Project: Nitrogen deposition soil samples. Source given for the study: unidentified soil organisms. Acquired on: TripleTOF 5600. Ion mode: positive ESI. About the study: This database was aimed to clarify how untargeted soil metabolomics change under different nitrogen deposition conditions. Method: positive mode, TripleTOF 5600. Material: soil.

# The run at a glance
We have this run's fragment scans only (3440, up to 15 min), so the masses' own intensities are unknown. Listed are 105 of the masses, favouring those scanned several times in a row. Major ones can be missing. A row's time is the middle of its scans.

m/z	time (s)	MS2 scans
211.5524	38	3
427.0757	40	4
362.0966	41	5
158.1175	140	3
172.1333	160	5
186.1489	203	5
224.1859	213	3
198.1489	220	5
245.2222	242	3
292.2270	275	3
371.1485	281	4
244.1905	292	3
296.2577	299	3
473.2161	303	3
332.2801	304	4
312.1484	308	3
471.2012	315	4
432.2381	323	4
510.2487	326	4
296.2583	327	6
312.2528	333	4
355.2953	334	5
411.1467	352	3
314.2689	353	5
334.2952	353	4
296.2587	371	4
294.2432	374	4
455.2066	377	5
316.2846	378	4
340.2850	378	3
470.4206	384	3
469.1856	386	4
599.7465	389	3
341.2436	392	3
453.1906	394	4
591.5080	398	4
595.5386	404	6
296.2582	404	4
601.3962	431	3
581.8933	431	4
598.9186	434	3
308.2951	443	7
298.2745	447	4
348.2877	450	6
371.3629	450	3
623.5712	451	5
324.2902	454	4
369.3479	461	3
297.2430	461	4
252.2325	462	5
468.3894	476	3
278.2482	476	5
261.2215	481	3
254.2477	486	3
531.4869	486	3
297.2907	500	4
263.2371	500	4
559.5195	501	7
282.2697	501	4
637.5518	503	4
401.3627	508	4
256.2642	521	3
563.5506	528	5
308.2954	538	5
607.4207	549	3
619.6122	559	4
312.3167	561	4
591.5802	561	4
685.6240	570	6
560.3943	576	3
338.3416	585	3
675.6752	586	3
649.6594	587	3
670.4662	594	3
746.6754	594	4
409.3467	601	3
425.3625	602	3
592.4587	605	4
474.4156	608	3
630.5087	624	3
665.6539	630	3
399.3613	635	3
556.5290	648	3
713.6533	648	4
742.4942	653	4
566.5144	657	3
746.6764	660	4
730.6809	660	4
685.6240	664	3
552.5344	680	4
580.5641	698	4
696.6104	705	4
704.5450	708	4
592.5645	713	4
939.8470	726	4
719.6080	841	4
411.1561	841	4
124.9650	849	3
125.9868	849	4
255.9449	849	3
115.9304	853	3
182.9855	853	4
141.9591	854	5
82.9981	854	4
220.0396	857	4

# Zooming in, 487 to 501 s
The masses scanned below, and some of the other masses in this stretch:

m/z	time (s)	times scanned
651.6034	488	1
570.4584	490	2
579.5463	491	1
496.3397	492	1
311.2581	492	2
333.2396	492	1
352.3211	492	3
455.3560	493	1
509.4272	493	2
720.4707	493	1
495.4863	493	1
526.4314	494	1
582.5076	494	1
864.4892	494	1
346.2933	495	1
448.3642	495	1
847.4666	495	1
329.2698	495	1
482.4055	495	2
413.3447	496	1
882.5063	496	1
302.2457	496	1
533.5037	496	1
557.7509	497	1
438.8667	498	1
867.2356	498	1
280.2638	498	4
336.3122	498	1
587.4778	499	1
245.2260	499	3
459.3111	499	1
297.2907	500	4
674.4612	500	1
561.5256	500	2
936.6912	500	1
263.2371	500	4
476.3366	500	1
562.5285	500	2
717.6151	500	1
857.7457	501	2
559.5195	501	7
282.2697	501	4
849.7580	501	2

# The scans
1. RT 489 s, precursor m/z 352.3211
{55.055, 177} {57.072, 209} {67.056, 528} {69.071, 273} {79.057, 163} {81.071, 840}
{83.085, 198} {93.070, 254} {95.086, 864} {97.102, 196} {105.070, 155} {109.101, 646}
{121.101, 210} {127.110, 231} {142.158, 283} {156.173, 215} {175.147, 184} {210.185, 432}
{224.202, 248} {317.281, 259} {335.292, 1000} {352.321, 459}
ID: The ion is C22H42NO2+. Estimated probability 1.00. Likely class: Fatty Acyls.
Peak assignments:
55.055 C4H7+
69.071 C5H9+
81.071 C6H9+
83.085 C6H11+
93.070 C7H9+
95.086 C7H11+
97.102 C7H13+
105.070 C8H9+
109.101 C8H13+
121.101 C9H13+
127.110 C8H15O+
175.147 C13H19+
210.185 C13H24NO+
224.202 C14H26NO+
335.292 C22H39O2+ (NH3 lost)
352.321 precursor

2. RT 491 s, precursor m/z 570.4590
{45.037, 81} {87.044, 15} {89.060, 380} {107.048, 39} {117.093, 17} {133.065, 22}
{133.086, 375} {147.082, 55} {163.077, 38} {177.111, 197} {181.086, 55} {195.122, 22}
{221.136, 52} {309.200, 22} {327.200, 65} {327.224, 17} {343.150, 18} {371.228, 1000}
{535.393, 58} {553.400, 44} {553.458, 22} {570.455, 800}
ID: Ion C29H64NO9+, likely [M+NH4]+ of C29H60O9; structure open. Estimated probability 0.91.
Peak assignments:
89.060 C4H9O2+
133.086 C6H13O3+
147.082 C10H11O+
181.086 C10H13O3+
327.200 C14H31O8+
371.228 C16H35O9+
570.455 precursor
Possible structures for C29H60O9 [M+NH4]+ (probability):
23% CCCCCCCCCCCC(C)OCCOCCOCCOCCOCCOCCOCCOCCO
6% CCCCCCCCCCCCCOCCOCCOCCOCCOCCOCCOCCOCCO
3% CCCCCCC(CCCCCC)OCCOCCOCCOCCOCCOCCOCCOCCO (in silico)
68% something else

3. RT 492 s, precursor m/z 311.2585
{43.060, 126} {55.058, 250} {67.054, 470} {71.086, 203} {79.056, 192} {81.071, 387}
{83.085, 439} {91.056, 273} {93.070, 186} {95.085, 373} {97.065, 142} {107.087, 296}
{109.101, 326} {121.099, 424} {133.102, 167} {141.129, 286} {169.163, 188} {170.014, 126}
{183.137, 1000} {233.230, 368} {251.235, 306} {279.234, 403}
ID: The ion is C19H35O3+. Estimated probability 1.00.
Peak assignments:
67.054 C5H7+
71.086 C5H11+
81.071 C6H9+
83.085 C6H11+
93.070 C7H9+
95.085 C7H11+
97.065 C6H9O+
107.087 C8H11+
109.101 C8H13+
133.102 C10H13+
183.137 C11H19O2+
251.235 C17H31O+ (C2H4O2 lost)
279.234 C18H31O2+ (CH4O lost)

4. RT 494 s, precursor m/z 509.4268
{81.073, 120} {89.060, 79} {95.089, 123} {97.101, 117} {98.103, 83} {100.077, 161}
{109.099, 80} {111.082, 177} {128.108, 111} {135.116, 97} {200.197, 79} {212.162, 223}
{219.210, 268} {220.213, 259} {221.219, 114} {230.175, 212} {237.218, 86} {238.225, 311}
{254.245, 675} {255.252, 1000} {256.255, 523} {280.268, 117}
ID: Best ion formula, uncertain: C30H57N2O4+. A better scan would help confirm this. Some main peaks are unassigned, so the spectrum may be mixed.

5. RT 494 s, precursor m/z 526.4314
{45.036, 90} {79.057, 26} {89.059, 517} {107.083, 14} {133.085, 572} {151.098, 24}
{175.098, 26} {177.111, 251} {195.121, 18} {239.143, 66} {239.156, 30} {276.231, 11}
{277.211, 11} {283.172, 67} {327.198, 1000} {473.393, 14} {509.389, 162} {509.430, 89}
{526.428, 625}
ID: Ion C27H60NO8+, likely [M+NH4]+ of C27H56O8; structure open. Estimated probability 0.96. Likely class: Organooxygen compounds.
Possible structures for C27H56O8 [M+NH4]+ (probability):
19% CCCCCCCCCCCCCOCCOCCOCCOCCOCCOCCOCCO
10% CCCCCCCCCCCC(C)OCCOCCOCCOCCOCCOCCOCCO (in silico)
71% something else

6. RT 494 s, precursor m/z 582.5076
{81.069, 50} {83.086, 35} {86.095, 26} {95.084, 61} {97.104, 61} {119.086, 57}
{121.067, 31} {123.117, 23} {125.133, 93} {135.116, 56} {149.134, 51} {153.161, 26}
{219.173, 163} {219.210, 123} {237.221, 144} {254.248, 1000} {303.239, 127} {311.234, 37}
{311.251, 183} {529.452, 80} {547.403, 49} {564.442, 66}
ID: Best ion formula, uncertain: C35H68NO5+. A better scan would help confirm this. Estimated probability 0.77.
Peak assignments:
81.069 C6H9+
95.084 C7H11+
119.086 C9H11+
125.133 C9H17+
135.116 C10H15+
149.134 C11H17+
219.173 C15H23O+
219.210 C16H27+
237.221 C16H29O+
254.248 C16H32NO+

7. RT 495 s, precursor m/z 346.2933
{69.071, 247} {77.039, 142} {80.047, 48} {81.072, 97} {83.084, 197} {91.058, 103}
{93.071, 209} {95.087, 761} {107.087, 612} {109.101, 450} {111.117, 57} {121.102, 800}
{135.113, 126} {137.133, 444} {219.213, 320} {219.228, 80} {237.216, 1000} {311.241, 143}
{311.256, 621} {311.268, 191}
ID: Ion C19H40NO4+, likely [M+NH4]+ of C19H36O4; structure open. Estimated probability 0.82.
Peak assignments:
69.071 C5H9+
77.039 C6H5+
93.071 C7H9+
95.087 C7H11+
107.087 C8H11+
109.101 C8H13+
111.117 C8H15+
121.102 C9H13+
137.133 C10H17+
219.213 C16H27+
311.256 C19H35O3+ (H2O + NH3 lost)

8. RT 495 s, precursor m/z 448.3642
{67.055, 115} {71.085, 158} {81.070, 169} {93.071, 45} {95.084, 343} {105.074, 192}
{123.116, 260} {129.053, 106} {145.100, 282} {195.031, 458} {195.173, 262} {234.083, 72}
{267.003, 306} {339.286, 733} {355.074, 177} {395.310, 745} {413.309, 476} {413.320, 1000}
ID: Best ion formula, uncertain: C24H50NO6+.

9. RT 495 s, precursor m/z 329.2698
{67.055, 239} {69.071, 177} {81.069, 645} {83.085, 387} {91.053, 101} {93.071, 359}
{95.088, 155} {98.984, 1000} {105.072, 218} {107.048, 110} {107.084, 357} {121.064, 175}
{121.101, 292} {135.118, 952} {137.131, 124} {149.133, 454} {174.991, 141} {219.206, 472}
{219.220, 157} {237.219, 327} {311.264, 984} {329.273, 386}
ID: The ion is C19H37O4+. A better scan would help confirm this. Estimated probability 0.97.
Peak assignments:
67.055 C5H7+
69.071 C5H9+
81.069 C6H9+
83.085 C6H11+
93.071 C7H9+
107.048 C7H7O+
121.064 C8H9O+
121.101 C9H13+
135.118 C10H15+
137.131 C10H17+
149.133 C11H17+
237.219 C16H29O+ (C3H8O3 lost)
329.273 precursor

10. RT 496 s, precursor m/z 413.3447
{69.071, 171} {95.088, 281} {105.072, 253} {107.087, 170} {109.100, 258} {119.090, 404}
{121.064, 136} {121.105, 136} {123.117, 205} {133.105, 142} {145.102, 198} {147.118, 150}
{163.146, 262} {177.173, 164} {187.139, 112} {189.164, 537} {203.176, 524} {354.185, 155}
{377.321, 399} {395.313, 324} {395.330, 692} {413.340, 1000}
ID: Best ion formula, uncertain: C28H45O2+.

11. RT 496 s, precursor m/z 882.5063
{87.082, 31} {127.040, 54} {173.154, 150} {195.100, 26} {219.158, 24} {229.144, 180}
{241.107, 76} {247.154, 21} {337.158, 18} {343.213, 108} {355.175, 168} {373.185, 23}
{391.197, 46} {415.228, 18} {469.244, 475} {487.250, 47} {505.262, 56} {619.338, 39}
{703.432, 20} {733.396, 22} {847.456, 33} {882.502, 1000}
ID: Best ion formula, uncertain: C42H76NO18+. Estimated probability 0.67.
Peak assignments:
87.082 C5H11O+
127.040 C6H7O3+
173.154 C10H21O2+
195.100 C11H15O3+
219.158 C11H23O4+
229.144 C12H21O4+
241.107 C12H17O5+
247.154 C12H23O5+
343.213 C18H31O6+
355.175 C18H27O7+
373.185 C18H29O8+
391.197 C18H31O9+
469.244 C24H37O9+
487.250 C24H39O10+
505.262 C24H41O11+
619.338 C30H51O13+
703.432 C36H63O13+
733.396 C36H61O15+
882.502 precursor

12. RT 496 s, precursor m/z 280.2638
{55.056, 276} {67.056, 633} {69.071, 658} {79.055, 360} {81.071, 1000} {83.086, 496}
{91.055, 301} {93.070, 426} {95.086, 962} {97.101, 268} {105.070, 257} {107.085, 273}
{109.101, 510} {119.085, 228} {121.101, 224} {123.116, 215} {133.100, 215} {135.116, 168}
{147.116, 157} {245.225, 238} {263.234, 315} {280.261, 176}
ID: The ion is C18H34NO+. Estimated probability 1.00. Likely class: Fatty Acyls.
Peak assignments:
67.056 C5H7+
69.071 C5H9+
79.055 C6H7+
81.071 C6H9+
83.086 C6H11+
91.055 C7H7+
93.070 C7H9+
95.086 C7H11+
97.101 C7H13+
105.070 C8H9+
107.085 C8H11+
109.101 C8H13+
119.085 C9H11+
121.101 C9H13+
123.116 C9H15+
133.100 C10H13+
135.116 C10H15+
147.116 C11H15+
245.225 C18H29+ (H2O + NH3 lost)
280.261 precursor

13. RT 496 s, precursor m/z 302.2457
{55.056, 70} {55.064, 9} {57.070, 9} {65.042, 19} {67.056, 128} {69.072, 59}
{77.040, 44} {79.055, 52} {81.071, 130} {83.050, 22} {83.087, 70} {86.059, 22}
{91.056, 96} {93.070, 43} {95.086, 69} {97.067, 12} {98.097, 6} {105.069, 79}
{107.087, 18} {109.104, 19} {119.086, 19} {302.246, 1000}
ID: A weak lead: FA 18:2 amide, C18H33NO, [M+Na]+. Another ion of the same compound would help confirm this. Estimated probability 0.62.
Peak assignments:
57.070 C4H9+
67.056 C5H7+
77.040 C6H5+
79.055 C6H7+
81.071 C6H9+
83.050 C5H7O+
83.087 C6H11+
86.059 C4H8NO+
93.070 C7H9+
95.086 C7H11+
98.097 C6H12N+
107.087 C8H11+
119.086 C9H11+
302.246 precursor

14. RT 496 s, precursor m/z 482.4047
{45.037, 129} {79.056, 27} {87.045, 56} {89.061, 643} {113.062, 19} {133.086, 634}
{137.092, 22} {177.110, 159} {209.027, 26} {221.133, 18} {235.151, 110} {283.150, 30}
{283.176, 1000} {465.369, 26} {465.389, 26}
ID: Ion C25H56NO7+, likely [M+NH4]+ of C25H52O7; structure open. Estimated probability 0.91. Likely class: Organooxygen compounds.
Peak assignments:
87.045 C4H7O2+
283.176 C12H27O7+
Possible structures for C25H52O7 [M+NH4]+ (probability):
28% CCCCCCCCCCCCCOCCOCCOCCOCCOCCOCCO
6% CCCCCCCCCCCC(C)OCCOCCOCCOCCOCCOCCO (in silico)
66% something else

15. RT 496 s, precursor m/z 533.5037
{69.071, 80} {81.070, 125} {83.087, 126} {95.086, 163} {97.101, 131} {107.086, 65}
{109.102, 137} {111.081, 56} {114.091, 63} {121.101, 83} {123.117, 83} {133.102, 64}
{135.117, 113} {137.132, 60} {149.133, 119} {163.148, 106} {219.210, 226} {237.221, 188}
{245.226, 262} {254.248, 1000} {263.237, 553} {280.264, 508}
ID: Formula candidates: C34H65N2O2+ 0.54. Under C34H65N2O2+: fragments: 280.264 C18H34NO+, 263.237 C18H31O+, 254.248 C16H32NO+, 245.226 C18H29+, 237.221 C16H29O+, 219.210 C16H27+, 163.148 C12H19+, 149.133 C11H17+, 137.132 C10H17+, 135.117 C10H15+, 133.102 C10H13+, 123.117 C9H15+, 121.101 C9H13+, 114.091 C6H12NO+, 111.081 C7H11O+, 109.102 C8H13+, 107.086 C8H11+, 97.101 C7H13+, 95.086 C7H11+, 83.087 C6H11+, 81.070 C6H9+, 69.071 C5H9+. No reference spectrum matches.

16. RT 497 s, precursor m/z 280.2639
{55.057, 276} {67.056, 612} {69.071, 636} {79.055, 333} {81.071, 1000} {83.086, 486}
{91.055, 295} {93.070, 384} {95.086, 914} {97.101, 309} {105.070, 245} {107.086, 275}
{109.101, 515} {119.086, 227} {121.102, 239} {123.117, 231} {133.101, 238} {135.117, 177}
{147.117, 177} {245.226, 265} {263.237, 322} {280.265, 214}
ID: The ion is C18H34NO+. Estimated probability 1.00.
Peak assignments:
67.056 C5H7+
69.071 C5H9+
79.055 C6H7+
81.071 C6H9+
83.086 C6H11+
91.055 C7H7+
93.070 C7H9+
95.086 C7H11+
97.101 C7H13+
105.070 C8H9+
107.086 C8H11+
109.101 C8H13+
119.086 C9H11+
121.102 C9H13+
123.117 C9H15+
133.101 C10H13+
135.117 C10H15+
147.117 C11H15+
245.226 C18H29+ (H2O + NH3 lost)
263.237 C18H31O+ (NH3 lost)
280.265 precursor

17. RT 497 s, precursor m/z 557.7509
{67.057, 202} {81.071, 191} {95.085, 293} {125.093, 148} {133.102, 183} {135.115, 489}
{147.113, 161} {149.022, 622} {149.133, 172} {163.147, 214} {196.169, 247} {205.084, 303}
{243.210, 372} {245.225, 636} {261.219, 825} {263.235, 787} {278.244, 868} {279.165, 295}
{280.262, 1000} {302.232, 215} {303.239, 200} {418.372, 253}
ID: Low-mass fragments fit 149.133 C11H17+, 81.071 C6H9+. Formula: undetermined. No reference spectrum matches.

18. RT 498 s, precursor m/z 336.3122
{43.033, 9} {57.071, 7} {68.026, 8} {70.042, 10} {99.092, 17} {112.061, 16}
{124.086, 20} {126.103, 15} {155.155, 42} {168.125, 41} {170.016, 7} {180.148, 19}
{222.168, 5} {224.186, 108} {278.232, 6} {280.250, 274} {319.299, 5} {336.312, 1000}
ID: Tentatively 2-N,2-N,4-N,4-N-tetrabutyl-1,3,5-triazine-2,4-diamine, CCCCN(CCCC)c1ncnc(N(CCCC)CCCC)n1 (C19H37N5, [M+H]+). Estimated probability 0.59.
Peak assignments:
99.092 C5H11N2+
124.086 C6H10N3+
126.103 C6H12N3+
155.155 C9H19N2+
168.125 C7H14N5+
224.186 C11H22N5+
280.250 C15H30N5+ (C4H8 lost)
336.312 precursor
Possible structures for C19H37N5 [M+H]+ (probability):
59% 2-N,2-N,4-N,4-N-tetrabutyl-1,3,5-triazine-2,4-diamine, CCCCN(CCCC)c1ncnc(N(CCCC)CCCC)n1
3% CC(C)CN(CC(C)C)c1ncnc(N(CC(C)C)CC(C)C)n1 (in silico)
38% something else

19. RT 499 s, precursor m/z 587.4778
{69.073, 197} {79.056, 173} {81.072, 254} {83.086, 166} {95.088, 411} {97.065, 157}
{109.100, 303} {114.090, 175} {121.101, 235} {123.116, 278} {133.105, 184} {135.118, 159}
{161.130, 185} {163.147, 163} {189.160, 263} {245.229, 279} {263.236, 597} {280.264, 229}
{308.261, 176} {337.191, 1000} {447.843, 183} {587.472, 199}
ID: Low-mass fragments fit 135.118 C10H15+, 121.101 C9H13+, 83.086 C6H11+. Formula: undetermined. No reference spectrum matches.

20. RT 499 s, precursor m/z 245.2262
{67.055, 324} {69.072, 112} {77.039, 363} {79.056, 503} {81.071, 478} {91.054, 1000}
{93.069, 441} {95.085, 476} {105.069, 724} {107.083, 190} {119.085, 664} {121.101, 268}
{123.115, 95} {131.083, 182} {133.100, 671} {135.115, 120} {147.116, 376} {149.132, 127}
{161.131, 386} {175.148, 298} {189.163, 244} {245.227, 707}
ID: The ion is C18H29+. Estimated probability 1.00.
Peak assignments:
67.055 C5H7+
77.039 C6H5+
79.056 C6H7+
81.071 C6H9+
91.054 C7H7+
93.069 C7H9+
95.085 C7H11+
105.069 C8H9+
119.085 C9H11+
121.101 C9H13+
133.100 C10H13+
147.116 C11H15+ (C7H14 lost)
149.132 C11H17+ (C7H12 lost)
175.148 C13H19+ (C5H10 lost)
189.163 C14H21+ (C4H8 lost)
245.227 precursor

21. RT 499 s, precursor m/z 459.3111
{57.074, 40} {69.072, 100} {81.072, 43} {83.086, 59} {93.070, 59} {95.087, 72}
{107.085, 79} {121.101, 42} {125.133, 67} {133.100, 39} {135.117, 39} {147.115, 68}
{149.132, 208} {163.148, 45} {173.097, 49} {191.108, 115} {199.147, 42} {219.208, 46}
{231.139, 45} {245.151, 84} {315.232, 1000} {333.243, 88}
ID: [M+H]+ of C28H42O5; a weak lead is Chaxine B, CC(C)C(C)C=CC(C)C1CCC2C(=CC(=O)OC3(C)CCC(O)CC3=O)C(=O)CCC21C or something close to it. Estimated probability 0.50. Likely class: Prenol lipids.
Peak assignments:
83.086 C6H11+
93.070 C7H9+
95.087 C7H11+
107.085 C8H11+
121.101 C9H13+
125.133 C9H17+
149.132 C11H17+
163.148 C12H19+
173.097 C12H13O+
191.108 C12H15O2+
199.147 C15H19+
231.139 C15H19O2+
315.232 C21H31O2+
333.243 C21H33O3+
Possible structures for C28H42O5 [M+H]+ (probability):
41% Chaxine B, CC(C)C(C)C=CC(C)C1CCC2C(=CC(=O)OC3(C)CCC(O)CC3=O)C(=O)CCC21C
16% CC(C)C(C)C=CC(C)C1CCC2C(=CC(=O)OC3CCC(C)(O)C(=O)C3)C(=O)CCC21C
43% something else

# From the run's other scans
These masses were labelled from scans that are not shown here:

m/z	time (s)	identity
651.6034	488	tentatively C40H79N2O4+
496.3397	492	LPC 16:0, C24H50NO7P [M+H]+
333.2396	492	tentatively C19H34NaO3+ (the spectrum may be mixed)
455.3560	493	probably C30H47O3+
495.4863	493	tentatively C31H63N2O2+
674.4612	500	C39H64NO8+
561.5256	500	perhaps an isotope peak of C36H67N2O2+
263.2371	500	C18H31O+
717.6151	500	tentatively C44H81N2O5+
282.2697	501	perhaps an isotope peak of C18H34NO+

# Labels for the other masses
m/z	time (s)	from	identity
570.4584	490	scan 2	probably C29H60O9 [M+NH4]+
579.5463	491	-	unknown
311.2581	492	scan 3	C19H35O3+
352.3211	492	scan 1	C22H42NO2+
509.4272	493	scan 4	tentatively C30H57N2O4+ (the spectrum may be mixed)
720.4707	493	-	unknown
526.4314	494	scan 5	probably C27H56O8 [M+NH4]+
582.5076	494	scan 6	tentatively C35H68NO5+
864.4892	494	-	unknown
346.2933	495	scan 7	probably C19H36O4 [M+NH4]+
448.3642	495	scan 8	tentatively C24H50NO6+
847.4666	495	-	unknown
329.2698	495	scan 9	probably C19H37O4+
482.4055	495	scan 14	probably C25H52O7 [M+NH4]+
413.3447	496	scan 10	tentatively C28H45O2+
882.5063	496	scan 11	tentatively C42H76NO18+
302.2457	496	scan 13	tentatively FA 18:2 amide, C18H33NO [M+Na]+
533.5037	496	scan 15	unknown
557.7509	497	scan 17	unknown
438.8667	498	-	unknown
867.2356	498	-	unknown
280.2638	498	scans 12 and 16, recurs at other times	C18H34NO+ (perhaps background, or a peak's tail)
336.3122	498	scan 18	tentatively 2-N,2-N,4-N,4-N-tetrabutyl-1,3,5-triazine-2,4-diamine, C19H37N5 [M+H]+, usually a lab contaminant
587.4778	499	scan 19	unknown
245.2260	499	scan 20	C18H29+
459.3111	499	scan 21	tentatively Chaxine B or an isomer, C28H42O5 [M+H]+
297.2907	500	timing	probably [M+NH4]+ of the molecule that gives 302.2457 (tentatively FA 18:2 amide)
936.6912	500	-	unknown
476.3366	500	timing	probably [M+NH4]+ of the molecule that gives 459.3111 (tentatively Chaxine B or an isomer)
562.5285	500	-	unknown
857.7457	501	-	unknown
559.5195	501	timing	probably [2M+H]+ of the molecule that gives 302.2457 (tentatively FA 18:2 amide)
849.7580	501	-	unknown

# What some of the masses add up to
- At 496 s, 3 masses probably come from one molecule, tentatively FA 18:2 amide (C18H33NO): 302.2457 [M+Na]+, 297.2907 [M+NH4]+ and 559.5195 [2M+H]+.
- At 499 s, 2 masses probably come from one molecule, tentatively Chaxine B or an isomer (C28H42O5): 459.3111 [M+H]+ and 476.3366 [M+NH4]+.